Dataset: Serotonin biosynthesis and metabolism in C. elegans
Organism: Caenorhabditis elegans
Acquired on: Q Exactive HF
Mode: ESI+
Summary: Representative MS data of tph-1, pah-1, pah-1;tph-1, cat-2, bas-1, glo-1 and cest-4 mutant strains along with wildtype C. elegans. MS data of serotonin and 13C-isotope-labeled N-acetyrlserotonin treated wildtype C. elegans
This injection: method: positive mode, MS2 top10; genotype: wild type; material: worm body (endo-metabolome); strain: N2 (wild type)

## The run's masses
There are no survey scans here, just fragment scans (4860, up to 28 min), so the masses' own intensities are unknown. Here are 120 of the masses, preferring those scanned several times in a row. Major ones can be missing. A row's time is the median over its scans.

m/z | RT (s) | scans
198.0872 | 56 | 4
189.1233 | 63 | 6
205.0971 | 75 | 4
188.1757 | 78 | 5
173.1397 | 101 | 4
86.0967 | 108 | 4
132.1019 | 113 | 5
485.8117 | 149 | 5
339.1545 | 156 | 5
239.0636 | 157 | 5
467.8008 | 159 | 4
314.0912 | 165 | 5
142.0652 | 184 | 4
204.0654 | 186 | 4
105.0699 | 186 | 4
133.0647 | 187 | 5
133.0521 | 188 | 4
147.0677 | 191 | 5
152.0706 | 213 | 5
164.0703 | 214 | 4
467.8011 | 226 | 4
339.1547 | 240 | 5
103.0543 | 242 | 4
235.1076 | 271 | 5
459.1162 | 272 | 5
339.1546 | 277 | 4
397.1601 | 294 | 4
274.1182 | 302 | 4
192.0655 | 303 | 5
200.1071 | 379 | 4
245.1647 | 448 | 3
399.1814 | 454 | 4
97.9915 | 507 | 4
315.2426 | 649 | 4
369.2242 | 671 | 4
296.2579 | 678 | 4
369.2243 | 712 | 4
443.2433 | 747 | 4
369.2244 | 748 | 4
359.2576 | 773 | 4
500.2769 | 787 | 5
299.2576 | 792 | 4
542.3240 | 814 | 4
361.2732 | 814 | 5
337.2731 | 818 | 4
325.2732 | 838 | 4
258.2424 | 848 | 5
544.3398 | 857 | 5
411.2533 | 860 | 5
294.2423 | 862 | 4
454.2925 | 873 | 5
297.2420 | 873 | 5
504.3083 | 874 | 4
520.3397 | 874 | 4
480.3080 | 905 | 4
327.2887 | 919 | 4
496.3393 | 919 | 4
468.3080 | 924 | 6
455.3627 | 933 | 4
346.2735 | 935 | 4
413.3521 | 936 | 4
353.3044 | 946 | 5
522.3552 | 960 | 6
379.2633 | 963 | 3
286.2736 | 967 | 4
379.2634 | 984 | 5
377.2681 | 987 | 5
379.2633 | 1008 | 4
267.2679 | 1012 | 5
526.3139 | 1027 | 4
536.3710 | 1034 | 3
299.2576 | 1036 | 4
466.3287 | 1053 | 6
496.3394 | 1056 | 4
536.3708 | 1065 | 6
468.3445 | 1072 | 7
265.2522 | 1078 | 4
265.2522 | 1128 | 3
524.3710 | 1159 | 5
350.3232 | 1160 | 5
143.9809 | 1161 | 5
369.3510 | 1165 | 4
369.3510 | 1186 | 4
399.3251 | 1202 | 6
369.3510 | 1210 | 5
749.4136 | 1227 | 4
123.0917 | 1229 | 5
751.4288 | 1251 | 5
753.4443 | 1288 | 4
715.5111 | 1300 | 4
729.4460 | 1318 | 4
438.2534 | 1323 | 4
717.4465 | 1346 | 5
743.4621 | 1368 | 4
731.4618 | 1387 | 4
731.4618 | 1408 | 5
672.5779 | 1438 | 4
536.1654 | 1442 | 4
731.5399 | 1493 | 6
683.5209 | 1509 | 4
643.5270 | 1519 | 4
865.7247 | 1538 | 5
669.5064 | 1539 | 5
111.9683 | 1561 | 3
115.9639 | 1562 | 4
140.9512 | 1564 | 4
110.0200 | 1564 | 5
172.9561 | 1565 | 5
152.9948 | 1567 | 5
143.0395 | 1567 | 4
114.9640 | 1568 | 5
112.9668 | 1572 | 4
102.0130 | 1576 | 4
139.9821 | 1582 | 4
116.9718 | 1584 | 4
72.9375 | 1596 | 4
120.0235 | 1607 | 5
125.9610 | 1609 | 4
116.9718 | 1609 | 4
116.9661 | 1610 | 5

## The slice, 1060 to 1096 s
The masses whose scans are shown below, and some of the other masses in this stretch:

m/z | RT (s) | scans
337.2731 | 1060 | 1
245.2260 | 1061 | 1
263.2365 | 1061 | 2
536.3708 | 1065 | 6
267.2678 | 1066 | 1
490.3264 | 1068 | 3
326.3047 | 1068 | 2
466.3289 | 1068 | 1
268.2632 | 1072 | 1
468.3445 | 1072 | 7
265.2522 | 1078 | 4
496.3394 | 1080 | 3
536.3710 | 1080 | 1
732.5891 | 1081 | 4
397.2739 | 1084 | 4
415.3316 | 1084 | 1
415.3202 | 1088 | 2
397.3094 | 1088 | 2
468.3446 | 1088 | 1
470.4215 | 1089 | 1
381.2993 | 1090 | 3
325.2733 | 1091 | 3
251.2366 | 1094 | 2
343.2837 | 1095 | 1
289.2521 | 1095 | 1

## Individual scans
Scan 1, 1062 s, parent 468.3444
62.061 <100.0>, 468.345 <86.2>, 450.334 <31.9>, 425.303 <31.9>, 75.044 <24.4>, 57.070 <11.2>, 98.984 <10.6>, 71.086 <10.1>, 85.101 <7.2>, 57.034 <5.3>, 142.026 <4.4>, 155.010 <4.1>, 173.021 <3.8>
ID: A weak lead: LPE O-18:0, C23H50NO6P, [M+H]+. (p = 0.67).
Peaks:
- 57.034 C3H5O+
- 57.070 C4H9+
- 62.061 C2H8NO+
- 71.086 C5H11+
- 75.044 C3H7O2+
- 85.101 C6H13+
- 98.984 H4O4P+
- 142.026 C2H9NO4P+
- 155.010 C3H8O5P+
- 425.303 C21H46O6P+ (loss of C2H5N)
- 450.334 C23H49NO5P+ (loss of H2O)
- 468.345 C23H51NO6P+ (precursor)

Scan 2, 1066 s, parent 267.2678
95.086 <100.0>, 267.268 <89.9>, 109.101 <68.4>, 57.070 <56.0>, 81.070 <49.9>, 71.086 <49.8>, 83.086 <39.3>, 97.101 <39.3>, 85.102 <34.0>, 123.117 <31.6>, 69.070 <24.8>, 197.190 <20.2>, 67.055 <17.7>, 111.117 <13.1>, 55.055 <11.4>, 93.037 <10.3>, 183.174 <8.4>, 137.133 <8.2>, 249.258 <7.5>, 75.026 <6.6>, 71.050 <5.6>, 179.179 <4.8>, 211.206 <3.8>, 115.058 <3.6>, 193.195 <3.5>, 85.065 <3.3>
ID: Ion formula C18H35O+; adduct and structure open. (p = 1.00).
Peaks:
- 55.055 C4H7+
- 57.070 C4H9+
- 67.055 C5H7+
- 69.070 C5H9+ (loss of C13H26O)
- 71.050 C4H7O+ (loss of C14H28)
- 71.086 C5H11+ (loss of C13H24O)
- 81.070 C6H9+ (loss of C12H26O)
- 83.086 C6H11+ (loss of C12H24O)
- 85.102 C6H13+ (loss of C12H22O)
- 95.086 C7H11+ (loss of C11H24O)
- 97.101 C7H13+ (loss of C11H22O)
- 109.101 C8H13+ (loss of C10H22O)
- 111.117 C8H15+ (loss of C10H20O)
- 123.117 C9H15+ (loss of C9H20O)
- 137.133 C10H17+ (loss of C8H18O)
- 179.179 C13H23+ (loss of C5H12O)
- 183.174 C12H23O+ (loss of C6H12)
- 197.190 C13H25O+ (loss of C5H10)
- 249.258 C18H33+ (loss of H2O)
- 267.268 C18H35O+ (precursor)

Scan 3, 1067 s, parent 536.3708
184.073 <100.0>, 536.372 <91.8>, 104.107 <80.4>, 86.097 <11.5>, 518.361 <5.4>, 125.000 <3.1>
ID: LPC 19:1, C27H54NO7P, [M+H]+; lysophosphatidylcholine by its class-specific fragments. Double-bond position and branching are not determined.
Peaks:
- 86.097 C5H12N+
- 104.107 C5H14NO+
- 184.073 C5H15NO4P+
- 518.361 C27H53NO6P+ (loss of H2O)
- 536.372 C27H55NO7P+ (precursor)

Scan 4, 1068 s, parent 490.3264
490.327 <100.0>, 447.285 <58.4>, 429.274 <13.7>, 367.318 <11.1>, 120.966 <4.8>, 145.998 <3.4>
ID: Comes out with scan 1, and together they fit one molecule, C23H50NO6P, as [M+H]+ there and [M+Na]+ here. Likely the lipid LPE O-18:0 (C23H50NO6P, [M+Na]+). (p = 0.83).
Peaks:
- 145.998 C2H6NNaO3P+
- 367.318 C21H44NaO3+ (loss of C2H6NO3P)
- 429.274 C21H43NaO5P+ (loss of C2H7NO)
- 447.285 C21H45NaO6P+ (loss of C2H5N)
- 490.327 C23H50NNaO6P+ (precursor)

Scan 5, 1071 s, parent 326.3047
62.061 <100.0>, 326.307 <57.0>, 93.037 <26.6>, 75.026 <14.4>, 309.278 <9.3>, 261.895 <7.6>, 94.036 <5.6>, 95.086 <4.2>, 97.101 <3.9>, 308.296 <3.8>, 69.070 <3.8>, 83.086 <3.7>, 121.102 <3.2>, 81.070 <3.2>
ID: Level 3: NAE 18:1 | C20H39NO2 | [M+H]+. The chain is known only by its carbons and double bonds.
Peaks:
- 62.061 C2H8NO+
- 95.086 C7H11+
- 309.278 C20H37O2+ (loss of NH3)
- 326.307 C20H40NO2+ (precursor)

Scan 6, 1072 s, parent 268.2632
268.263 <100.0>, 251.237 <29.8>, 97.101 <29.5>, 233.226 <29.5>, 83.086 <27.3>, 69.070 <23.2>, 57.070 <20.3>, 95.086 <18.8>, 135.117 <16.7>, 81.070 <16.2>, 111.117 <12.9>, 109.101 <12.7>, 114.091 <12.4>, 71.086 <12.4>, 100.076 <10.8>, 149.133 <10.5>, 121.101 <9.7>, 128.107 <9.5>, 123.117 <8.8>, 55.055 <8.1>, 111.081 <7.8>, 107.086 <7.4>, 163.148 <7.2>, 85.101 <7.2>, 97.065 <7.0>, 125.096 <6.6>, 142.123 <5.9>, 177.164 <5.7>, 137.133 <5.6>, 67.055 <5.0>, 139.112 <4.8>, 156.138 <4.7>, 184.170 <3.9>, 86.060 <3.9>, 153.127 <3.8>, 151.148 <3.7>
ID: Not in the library, but it fragments like FA 18:1 amide offset by -14.0157 = -CH2. Likely C17H33NO, observed as [M+H]+. Likely change: one CH2 fewer (demethylated form or lower homolog).
Peaks:
- 55.055 C4H7+
- 57.070 C4H9+
- 67.055 C5H7+
- 69.070 C5H9+ (loss of C12H25NO)
- 71.086 C5H11+ (loss of C12H23NO)
- 81.070 C6H9+ (loss of C11H25NO)
- 83.086 C6H11+ (loss of C11H23NO)
- 85.101 C6H13+ (loss of C11H21NO)
- 86.060 C4H8NO+ (loss of C13H26)
- 95.086 C7H11+ (loss of C10H23NO)
- 97.065 C6H9O+ (loss of C11H25N)
- 97.101 C7H13+ (loss of C10H21NO)
- 100.076 C5H10NO+ (loss of C12H24)
- 107.086 C8H11+
- 109.101 C8H13+ (loss of C9H21NO)
- 111.081 C7H11O+ (loss of C10H23N)
- 111.117 C8H15+ (loss of C9H19NO)
- 114.091 C6H12NO+ (loss of C11H22)
- 121.101 C9H13+
- 123.117 C9H15+ (loss of C8H19NO)
- 125.096 C8H13O+ (loss of C9H21N)
- 128.107 C7H14NO+ (loss of C10H20)
- 135.117 C10H15+
- 137.133 C10H17+ (loss of C7H17NO)
- 139.112 C9H15O+ (loss of C8H19N)
- 142.123 C8H16NO+ (loss of C9H18)
- 151.148 C11H19+ (loss of C6H15NO)
- 153.127 C10H17O+ (loss of C7H17N)
- 156.138 C9H18NO+ (loss of C8H16)
- 233.226 C17H29+ (loss of H2O + NH3)
- 251.237 C17H31O+ (loss of NH3)
- 268.263 C17H34NO+ (precursor)

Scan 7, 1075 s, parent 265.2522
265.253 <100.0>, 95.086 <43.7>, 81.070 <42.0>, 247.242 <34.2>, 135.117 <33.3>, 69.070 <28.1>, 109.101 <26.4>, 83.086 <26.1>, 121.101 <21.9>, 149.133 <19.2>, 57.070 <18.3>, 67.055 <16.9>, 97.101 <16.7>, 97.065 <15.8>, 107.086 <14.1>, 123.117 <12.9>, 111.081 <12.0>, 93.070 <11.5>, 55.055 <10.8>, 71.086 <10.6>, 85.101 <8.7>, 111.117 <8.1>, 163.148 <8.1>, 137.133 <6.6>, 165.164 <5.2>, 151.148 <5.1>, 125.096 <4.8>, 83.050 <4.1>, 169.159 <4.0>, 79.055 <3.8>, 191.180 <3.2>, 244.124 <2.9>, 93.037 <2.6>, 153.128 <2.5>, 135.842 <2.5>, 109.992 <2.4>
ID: Ion formula C18H33O+; adduct and structure open. (p = 1.00). Likely class: Fatty Acyls.
Peaks:
- 55.055 C4H7+
- 57.070 C4H9+
- 67.055 C5H7+ (loss of C13H26O)
- 69.070 C5H9+ (loss of C13H24O)
- 71.086 C5H11+ (loss of C13H22O)
- 79.055 C6H7+ (loss of C12H26O)
- 81.070 C6H9+ (loss of C12H24O)
- 83.050 C5H7O+ (loss of C13H26)
- 83.086 C6H11+ (loss of C12H22O)
- 85.101 C6H13+ (loss of C12H20O)
- 93.070 C7H9+ (loss of C11H24O)
- 95.086 C7H11+ (loss of C11H22O)
- 97.065 C6H9O+ (loss of C12H24)
- 97.101 C7H13+ (loss of C11H20O)
- 107.086 C8H11+ (loss of C10H22O)
- 109.101 C8H13+ (loss of C10H20O)
- 111.081 C7H11O+ (loss of C11H22)
- 111.117 C8H15+ (loss of C10H18O)
- 121.101 C9H13+ (loss of C9H20O)
- 123.117 C9H15+ (loss of C9H18O)
- 125.096 C8H13O+ (loss of C10H20)
- 135.117 C10H15+ (loss of C8H18O)
- 137.133 C10H17+ (loss of C8H16O)
- 149.133 C11H17+ (loss of C7H16O)
- 151.148 C11H19+ (loss of C7H14O)
- 153.128 C10H17O+ (loss of C8H16)
- 163.148 C12H19+ (loss of C6H14O)
- 165.164 C12H21+ (loss of C6H12O)
- 169.159 C11H21O+ (loss of C7H12)
- 191.180 C14H23+ (loss of C4H10O)
- 247.242 C18H31+ (loss of H2O)
- 265.253 C18H33O+ (precursor)

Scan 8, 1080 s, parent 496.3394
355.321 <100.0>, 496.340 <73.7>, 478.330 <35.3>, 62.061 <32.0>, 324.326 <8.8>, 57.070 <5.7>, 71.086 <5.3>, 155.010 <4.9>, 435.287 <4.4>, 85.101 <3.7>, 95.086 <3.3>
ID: [M+H]+ of LPE 19:0, C24H50NO7P (rule-based lipid annotation).
Peaks:
- 57.070 C4H9+
- 62.061 C2H8NO+
- 71.086 C5H11+
- 155.010 C3H8O5P+
- 324.326 C21H42NO+ (loss of C3H9O6P)
- 355.321 C22H43O3+ (loss of C2H8NO4P)
- 435.287 C22H44O6P+ (loss of C2H7NO)
- 478.330 C24H49NO6P+ (loss of H2O)
- 496.340 C24H51NO7P+ (precursor)

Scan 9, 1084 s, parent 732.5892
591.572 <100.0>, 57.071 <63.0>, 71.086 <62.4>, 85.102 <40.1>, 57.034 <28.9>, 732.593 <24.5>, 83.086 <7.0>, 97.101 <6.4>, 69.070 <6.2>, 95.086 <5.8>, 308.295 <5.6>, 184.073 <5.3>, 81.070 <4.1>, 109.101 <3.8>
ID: Ion formula C41H83NO7P+; adduct and structure open. (p = 0.98). Likely class: Glycerophospholipids.
Peaks:
- 57.034 C3H5O+
- 57.071 C4H9+
- 69.070 C5H9+
- 71.086 C5H11+
- 81.070 C6H9+
- 83.086 C6H11+
- 85.102 C6H13+
- 95.086 C7H11+
- 97.101 C7H13+
- 184.073 C5H15NO4P+
- 308.295 C20H38NO+
- 591.572 C39H75O3+ (loss of C2H8NO4P)
- 732.593 C41H83NO7P+ (precursor)

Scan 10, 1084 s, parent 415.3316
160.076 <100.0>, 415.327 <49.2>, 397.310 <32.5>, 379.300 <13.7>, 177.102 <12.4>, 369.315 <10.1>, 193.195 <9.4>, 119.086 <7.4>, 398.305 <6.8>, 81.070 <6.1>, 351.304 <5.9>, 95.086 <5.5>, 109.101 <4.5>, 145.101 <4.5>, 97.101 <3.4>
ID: [M+H]+ of C26H42N2O2; probably C16 0 N-Acyl Serotonin, CCCCCCCCCCCCCCCC(=O)NCCc1c[nH]c2ccc(O)cc12 or a near isomer. (p = 0.79). Likely class: Indoles and derivatives.
Peaks:
- 81.070 C6H9+
- 95.086 C7H11+
- 109.101 C8H13+
- 119.086 C9H11+
- 145.101 C11H13+
- 160.076 C10H10NO+
- 177.102 C10H13N2O+
- 193.195 C14H25+
- 398.305 C26H40NO2+ (loss of NH3)

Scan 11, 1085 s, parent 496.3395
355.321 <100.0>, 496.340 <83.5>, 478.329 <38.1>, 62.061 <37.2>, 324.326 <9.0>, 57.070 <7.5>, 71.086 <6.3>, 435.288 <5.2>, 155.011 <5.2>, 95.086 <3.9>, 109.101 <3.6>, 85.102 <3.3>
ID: Lipid: LPE 19:0 (C24H50NO7P, [M+H]+). The spectrum gives chain length, not branching or attachment site.
Peaks:
- 57.070 C4H9+
- 62.061 C2H8NO+
- 71.086 C5H11+
- 155.011 C3H8O5P+
- 324.326 C21H42NO+ (loss of C3H9O6P)
- 355.321 C22H43O3+ (loss of C2H8NO4P)
- 435.288 C22H44O6P+ (loss of C2H7NO)
- 478.329 C24H49NO6P+ (loss of H2O)
- 496.340 C24H51NO7P+ (precursor)

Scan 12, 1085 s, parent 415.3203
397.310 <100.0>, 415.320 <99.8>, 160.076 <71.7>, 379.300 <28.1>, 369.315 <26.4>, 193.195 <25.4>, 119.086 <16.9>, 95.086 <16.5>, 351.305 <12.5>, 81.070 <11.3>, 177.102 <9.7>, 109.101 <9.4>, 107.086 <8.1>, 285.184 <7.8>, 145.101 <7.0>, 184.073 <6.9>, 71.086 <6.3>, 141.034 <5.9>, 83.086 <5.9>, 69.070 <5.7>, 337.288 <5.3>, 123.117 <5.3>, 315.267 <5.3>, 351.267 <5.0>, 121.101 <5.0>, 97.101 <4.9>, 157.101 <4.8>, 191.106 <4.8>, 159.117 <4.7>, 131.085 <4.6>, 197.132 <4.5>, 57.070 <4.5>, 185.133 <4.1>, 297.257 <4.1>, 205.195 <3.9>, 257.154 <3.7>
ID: Ion formula C27H43O3+; adduct and structure open. (p = 0.95).
Peaks:
- 57.070 C4H9+
- 69.070 C5H9+
- 71.086 C5H11+
- 81.070 C6H9+
- 83.086 C6H11+
- 95.086 C7H11+
- 97.101 C7H13+
- 107.086 C8H11+
- 109.101 C8H13+
- 119.086 C9H11+
- 121.101 C9H13+
- 123.117 C9H15+
- 131.085 C10H11+
- 145.101 C11H13+
- 157.101 C12H13+
- 159.117 C12H15+
- 185.133 C14H17+
- 191.106 C12H15O2+
- 193.195 C14H25+
- 197.132 C15H17+
- 285.184 C19H25O2+ (loss of C8H18O)
- 297.257 C22H33+ (loss of C5H10O3)
- 315.267 C22H35O+ (loss of C5H8O2)
- 351.305 C26H39+ (loss of CH2O2 + H2O)
- 369.315 C26H41O+ (loss of CH2O2)
- 379.300 C27H39O+ (loss of 2 H2O)
- 397.310 C27H41O2+ (loss of H2O)
- 415.320 C27H43O3+ (precursor)

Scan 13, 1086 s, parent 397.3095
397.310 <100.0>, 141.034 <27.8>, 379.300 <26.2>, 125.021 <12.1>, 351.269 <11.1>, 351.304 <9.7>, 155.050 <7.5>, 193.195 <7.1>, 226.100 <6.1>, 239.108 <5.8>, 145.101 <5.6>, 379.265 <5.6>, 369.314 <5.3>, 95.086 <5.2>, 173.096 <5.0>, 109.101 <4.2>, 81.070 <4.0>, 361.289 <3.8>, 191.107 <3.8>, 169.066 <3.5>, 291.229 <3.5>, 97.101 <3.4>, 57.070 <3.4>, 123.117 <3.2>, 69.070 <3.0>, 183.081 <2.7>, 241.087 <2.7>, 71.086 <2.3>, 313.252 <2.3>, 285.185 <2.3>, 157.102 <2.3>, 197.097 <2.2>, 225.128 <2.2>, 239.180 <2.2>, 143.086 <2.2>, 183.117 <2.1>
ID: Ion formula C27H41O2+; adduct and structure open. (p = 0.94).
Peaks:
- 57.070 C4H9+
- 69.070 C5H9+
- 71.086 C5H11+
- 81.070 C6H9+
- 95.086 C7H11+
- 97.101 C7H13+
- 109.101 C8H13+
- 123.117 C9H15+
- 143.086 C11H11+
- 145.101 C11H13+
- 155.050 C11H7O+
- 157.102 C12H13+
- 169.066 C12H9O+
- 173.096 C12H13O+
- 183.081 C13H11O+
- 183.117 C14H15+
- 191.107 C12H15O2+
- 193.195 C14H25+
- 197.097 C14H13O+
- 225.128 C16H17O+ (loss of C11H24O)
- 239.180 C18H23+ (loss of C9H18O2)
- 285.185 C19H25O2+ (loss of C8H16)
- 313.252 C22H33O+ (loss of C5H8O)
- 351.269 C25H35O+ (loss of C2H6O)
- 351.304 C26H39+ (loss of CH2O2)
- 361.289 C27H37+ (loss of 2 H2O)
- 369.314 C26H41O+ (loss of CO)
- 379.300 C27H39O+ (loss of H2O)
- 397.310 C27H41O2+ (precursor)

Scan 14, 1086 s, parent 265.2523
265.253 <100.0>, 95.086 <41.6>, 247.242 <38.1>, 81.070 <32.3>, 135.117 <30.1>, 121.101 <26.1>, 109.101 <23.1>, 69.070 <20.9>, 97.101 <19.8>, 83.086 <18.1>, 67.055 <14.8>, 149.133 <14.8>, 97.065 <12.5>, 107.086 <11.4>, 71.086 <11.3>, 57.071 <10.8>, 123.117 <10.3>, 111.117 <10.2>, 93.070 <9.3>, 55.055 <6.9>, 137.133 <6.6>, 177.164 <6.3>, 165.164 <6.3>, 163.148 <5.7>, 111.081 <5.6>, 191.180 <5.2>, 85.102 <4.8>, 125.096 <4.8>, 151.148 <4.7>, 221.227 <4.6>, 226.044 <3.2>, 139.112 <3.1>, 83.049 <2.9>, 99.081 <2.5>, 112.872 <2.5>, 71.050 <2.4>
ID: Ion formula C18H33O+; adduct and structure open. (p = 1.00).
Peaks:
- 55.055 C4H7+
- 57.071 C4H9+
- 67.055 C5H7+ (loss of C13H26O)
- 69.070 C5H9+ (loss of C13H24O)
- 71.050 C4H7O+ (loss of C14H26)
- 71.086 C5H11+ (loss of C13H22O)
- 81.070 C6H9+ (loss of C12H24O)
- 83.049 C5H7O+ (loss of C13H26)
- 83.086 C6H11+ (loss of C12H22O)
- 85.102 C6H13+ (loss of C12H20O)
- 93.070 C7H9+ (loss of C11H24O)
- 95.086 C7H11+ (loss of C11H22O)
- 97.065 C6H9O+ (loss of C12H24)
- 97.101 C7H13+ (loss of C11H20O)
- 99.081 C6H11O+ (loss of C12H22)
- 107.086 C8H11+ (loss of C10H22O)
- 109.101 C8H13+ (loss of C10H20O)
- 111.081 C7H11O+ (loss of C11H22)
- 111.117 C8H15+ (loss of C10H18O)
- 121.101 C9H13+ (loss of C9H20O)
- 123.117 C9H15+ (loss of C9H18O)
- 125.096 C8H13O+ (loss of C10H20)
- 135.117 C10H15+ (loss of C8H18O)
- 137.133 C10H17+ (loss of C8H16O)
- 139.112 C9H15O+ (loss of C9H18)
- 149.133 C11H17+ (loss of C7H16O)
- 151.148 C11H19+ (loss of C7H14O)
- 163.148 C12H19+ (loss of C6H14O)
- 165.164 C12H21+ (loss of C6H12O)
- 177.164 C13H21+ (loss of C5H12O)
- 191.180 C14H23+ (loss of C4H10O)
- 221.227 C16H29+ (loss of C2H4O)
- 247.242 C18H31+ (loss of H2O)
- 265.253 C18H33O+ (precursor)

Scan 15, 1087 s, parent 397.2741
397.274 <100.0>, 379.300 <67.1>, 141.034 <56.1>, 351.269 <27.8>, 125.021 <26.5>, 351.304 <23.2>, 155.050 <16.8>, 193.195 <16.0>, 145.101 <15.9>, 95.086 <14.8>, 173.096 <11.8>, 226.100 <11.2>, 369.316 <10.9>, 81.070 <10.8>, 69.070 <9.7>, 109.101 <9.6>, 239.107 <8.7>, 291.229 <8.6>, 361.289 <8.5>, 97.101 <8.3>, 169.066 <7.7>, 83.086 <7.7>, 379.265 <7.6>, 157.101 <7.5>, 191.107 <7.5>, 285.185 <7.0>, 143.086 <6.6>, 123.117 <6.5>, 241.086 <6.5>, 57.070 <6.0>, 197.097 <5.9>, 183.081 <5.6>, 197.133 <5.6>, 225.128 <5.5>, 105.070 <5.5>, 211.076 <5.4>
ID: Precursor loses H2O to 379.265, CH2O2 to 351.269. Fragments with one fitting formula: 157.101 C12H13+, 145.101 C11H13+, 143.086 C11H11+, 123.117 C9H15+, 109.101 C8H13+, 105.070 C8H9+, 97.101 C7H13+, 95.086 C7H11+, 83.086 C6H11+, 81.070 C6H9+, 69.070 C5H9+, 57.070 C4H9+. No formula scored well. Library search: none.

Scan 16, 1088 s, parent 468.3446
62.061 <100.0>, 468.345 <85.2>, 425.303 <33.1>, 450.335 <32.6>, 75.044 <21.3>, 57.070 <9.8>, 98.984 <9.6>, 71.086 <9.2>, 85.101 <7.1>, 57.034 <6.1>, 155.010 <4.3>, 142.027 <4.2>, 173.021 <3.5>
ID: A weak lead: LPE O-18:0, C23H50NO6P, [M+H]+. (p = 0.67).
Peaks:
- 57.034 C3H5O+
- 57.070 C4H9+
- 62.061 C2H8NO+
- 71.086 C5H11+
- 75.044 C3H7O2+
- 85.101 C6H13+
- 98.984 H4O4P+
- 142.027 C2H9NO4P+
- 155.010 C3H8O5P+
- 425.303 C21H46O6P+ (loss of C2H5N)
- 450.335 C23H49NO5P+ (loss of H2O)
- 468.345 C23H51NO6P+ (precursor)

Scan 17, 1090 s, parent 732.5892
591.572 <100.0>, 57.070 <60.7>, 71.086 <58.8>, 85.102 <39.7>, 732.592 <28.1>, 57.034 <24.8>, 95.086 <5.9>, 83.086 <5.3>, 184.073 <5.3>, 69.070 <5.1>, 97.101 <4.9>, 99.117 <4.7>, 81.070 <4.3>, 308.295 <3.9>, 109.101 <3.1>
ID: Ion formula C41H83NO7P+; adduct and structure open. (p = 0.98). Likely class: Glycerophospholipids.
Peaks:
- 57.034 C3H5O+
- 57.070 C4H9+
- 69.070 C5H9+
- 71.086 C5H11+
- 81.070 C6H9+
- 83.086 C6H11+
- 85.102 C6H13+
- 95.086 C7H11+
- 97.101 C7H13+
- 99.117 C7H15+
- 184.073 C5H15NO4P+
- 591.572 C39H75O3+ (loss of C2H8NO4P)
- 732.592 C41H83NO7P+ (precursor)

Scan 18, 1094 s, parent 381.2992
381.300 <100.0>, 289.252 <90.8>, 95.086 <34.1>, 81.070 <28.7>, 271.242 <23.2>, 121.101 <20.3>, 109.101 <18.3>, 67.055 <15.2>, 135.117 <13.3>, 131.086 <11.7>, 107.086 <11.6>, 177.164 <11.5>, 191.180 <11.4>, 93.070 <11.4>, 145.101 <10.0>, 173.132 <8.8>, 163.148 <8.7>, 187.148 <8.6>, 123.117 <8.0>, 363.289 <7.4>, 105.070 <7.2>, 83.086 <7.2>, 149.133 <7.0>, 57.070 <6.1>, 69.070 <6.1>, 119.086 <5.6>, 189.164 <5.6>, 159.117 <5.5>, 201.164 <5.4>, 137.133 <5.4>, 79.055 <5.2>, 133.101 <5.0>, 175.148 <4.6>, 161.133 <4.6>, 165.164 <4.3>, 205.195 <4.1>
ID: Ion C23H41O4+, likely [M+H]+ of C23H40O4; structure open. (p = 0.97).
Peaks:
- 57.070 C4H9+
- 67.055 C5H7+
- 69.070 C5H9+
- 79.055 C6H7+
- 81.070 C6H9+
- 83.086 C6H11+
- 93.070 C7H9+
- 95.086 C7H11+
- 105.070 C8H9+
- 107.086 C8H11+
- 109.101 C8H13+
- 119.086 C9H11+
- 121.101 C9H13+
- 123.117 C9H15+
- 131.086 C10H11+
- 133.101 C10H13+
- 135.117 C10H15+
- 137.133 C10H17+
- 145.101 C11H13+
- 149.133 C11H17+
- 159.117 C12H15+
- 161.133 C12H17+
- 163.148 C12H19+
- 165.164 C12H21+
- 173.132 C13H17+
- 175.148 C13H19+
- 177.164 C13H21+
- 187.148 C14H19+
- 189.164 C14H21+ (loss of C9H20O4)
- 191.180 C14H23+ (loss of C9H18O4)
- 201.164 C15H21+
- 205.195 C15H25+ (loss of C8H16O4)
- 271.242 C20H31+
- 289.252 C20H33O+ (loss of C3H8O3)
- 363.289 C23H39O3+ (loss of H2O)
- 381.300 C23H41O4+ (precursor)

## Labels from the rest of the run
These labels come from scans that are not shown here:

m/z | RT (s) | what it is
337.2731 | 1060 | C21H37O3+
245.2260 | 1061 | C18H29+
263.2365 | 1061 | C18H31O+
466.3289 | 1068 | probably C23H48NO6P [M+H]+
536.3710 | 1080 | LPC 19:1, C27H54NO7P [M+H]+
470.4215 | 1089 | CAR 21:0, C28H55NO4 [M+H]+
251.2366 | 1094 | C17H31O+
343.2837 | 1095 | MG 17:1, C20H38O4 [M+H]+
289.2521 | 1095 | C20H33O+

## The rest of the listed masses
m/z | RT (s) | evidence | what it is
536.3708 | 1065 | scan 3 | LPC 19:1, C27H54NO7P [M+H]+
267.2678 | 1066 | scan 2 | C18H35O+
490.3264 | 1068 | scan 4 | likely LPE O-18:0, C23H50NO6P [M+Na]+
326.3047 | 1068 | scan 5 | NAE 18:1, C20H39NO2 [M+H]+
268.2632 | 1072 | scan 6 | probably C17H33NO [M+H]+
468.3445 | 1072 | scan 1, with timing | probably [M+H]+ of the molecule that gives 490.3264 (likely LPE O-18:0)
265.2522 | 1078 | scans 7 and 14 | C18H33O+
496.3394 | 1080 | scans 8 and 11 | LPE 19:0, C24H50NO7P [M+H]+
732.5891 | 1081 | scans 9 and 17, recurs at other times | C41H83NO7P+ (perhaps background, or a peak's tail)
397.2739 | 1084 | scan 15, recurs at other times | unknown (perhaps background, or a peak's tail)
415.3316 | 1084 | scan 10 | likely C16 0 N-Acyl Serotonin or an isomer, C26H42N2O2 [M+H]+
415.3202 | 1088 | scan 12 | C27H43O3+
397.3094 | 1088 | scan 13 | C27H41O2+
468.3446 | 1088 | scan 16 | tentatively LPE O-18:0, C23H50NO6P [M+H]+
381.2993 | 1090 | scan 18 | probably C23H40O4 [M+H]+
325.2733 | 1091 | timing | probably [M+H-H2O]+ of the molecule that gives 343.2837 (MG 17:1)

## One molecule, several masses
- At 1068 s, 2 masses probably come from one molecule, likely LPE O-18:0 (C23H50NO6P): 490.3264 [M+Na]+ and 468.3445 [M+H]+.
- At 1095 s, 2 masses probably come from one molecule, MG 17:1 (C20H38O4): 343.2837 [M+H]+ and 325.2733 [M+H-H2O]+.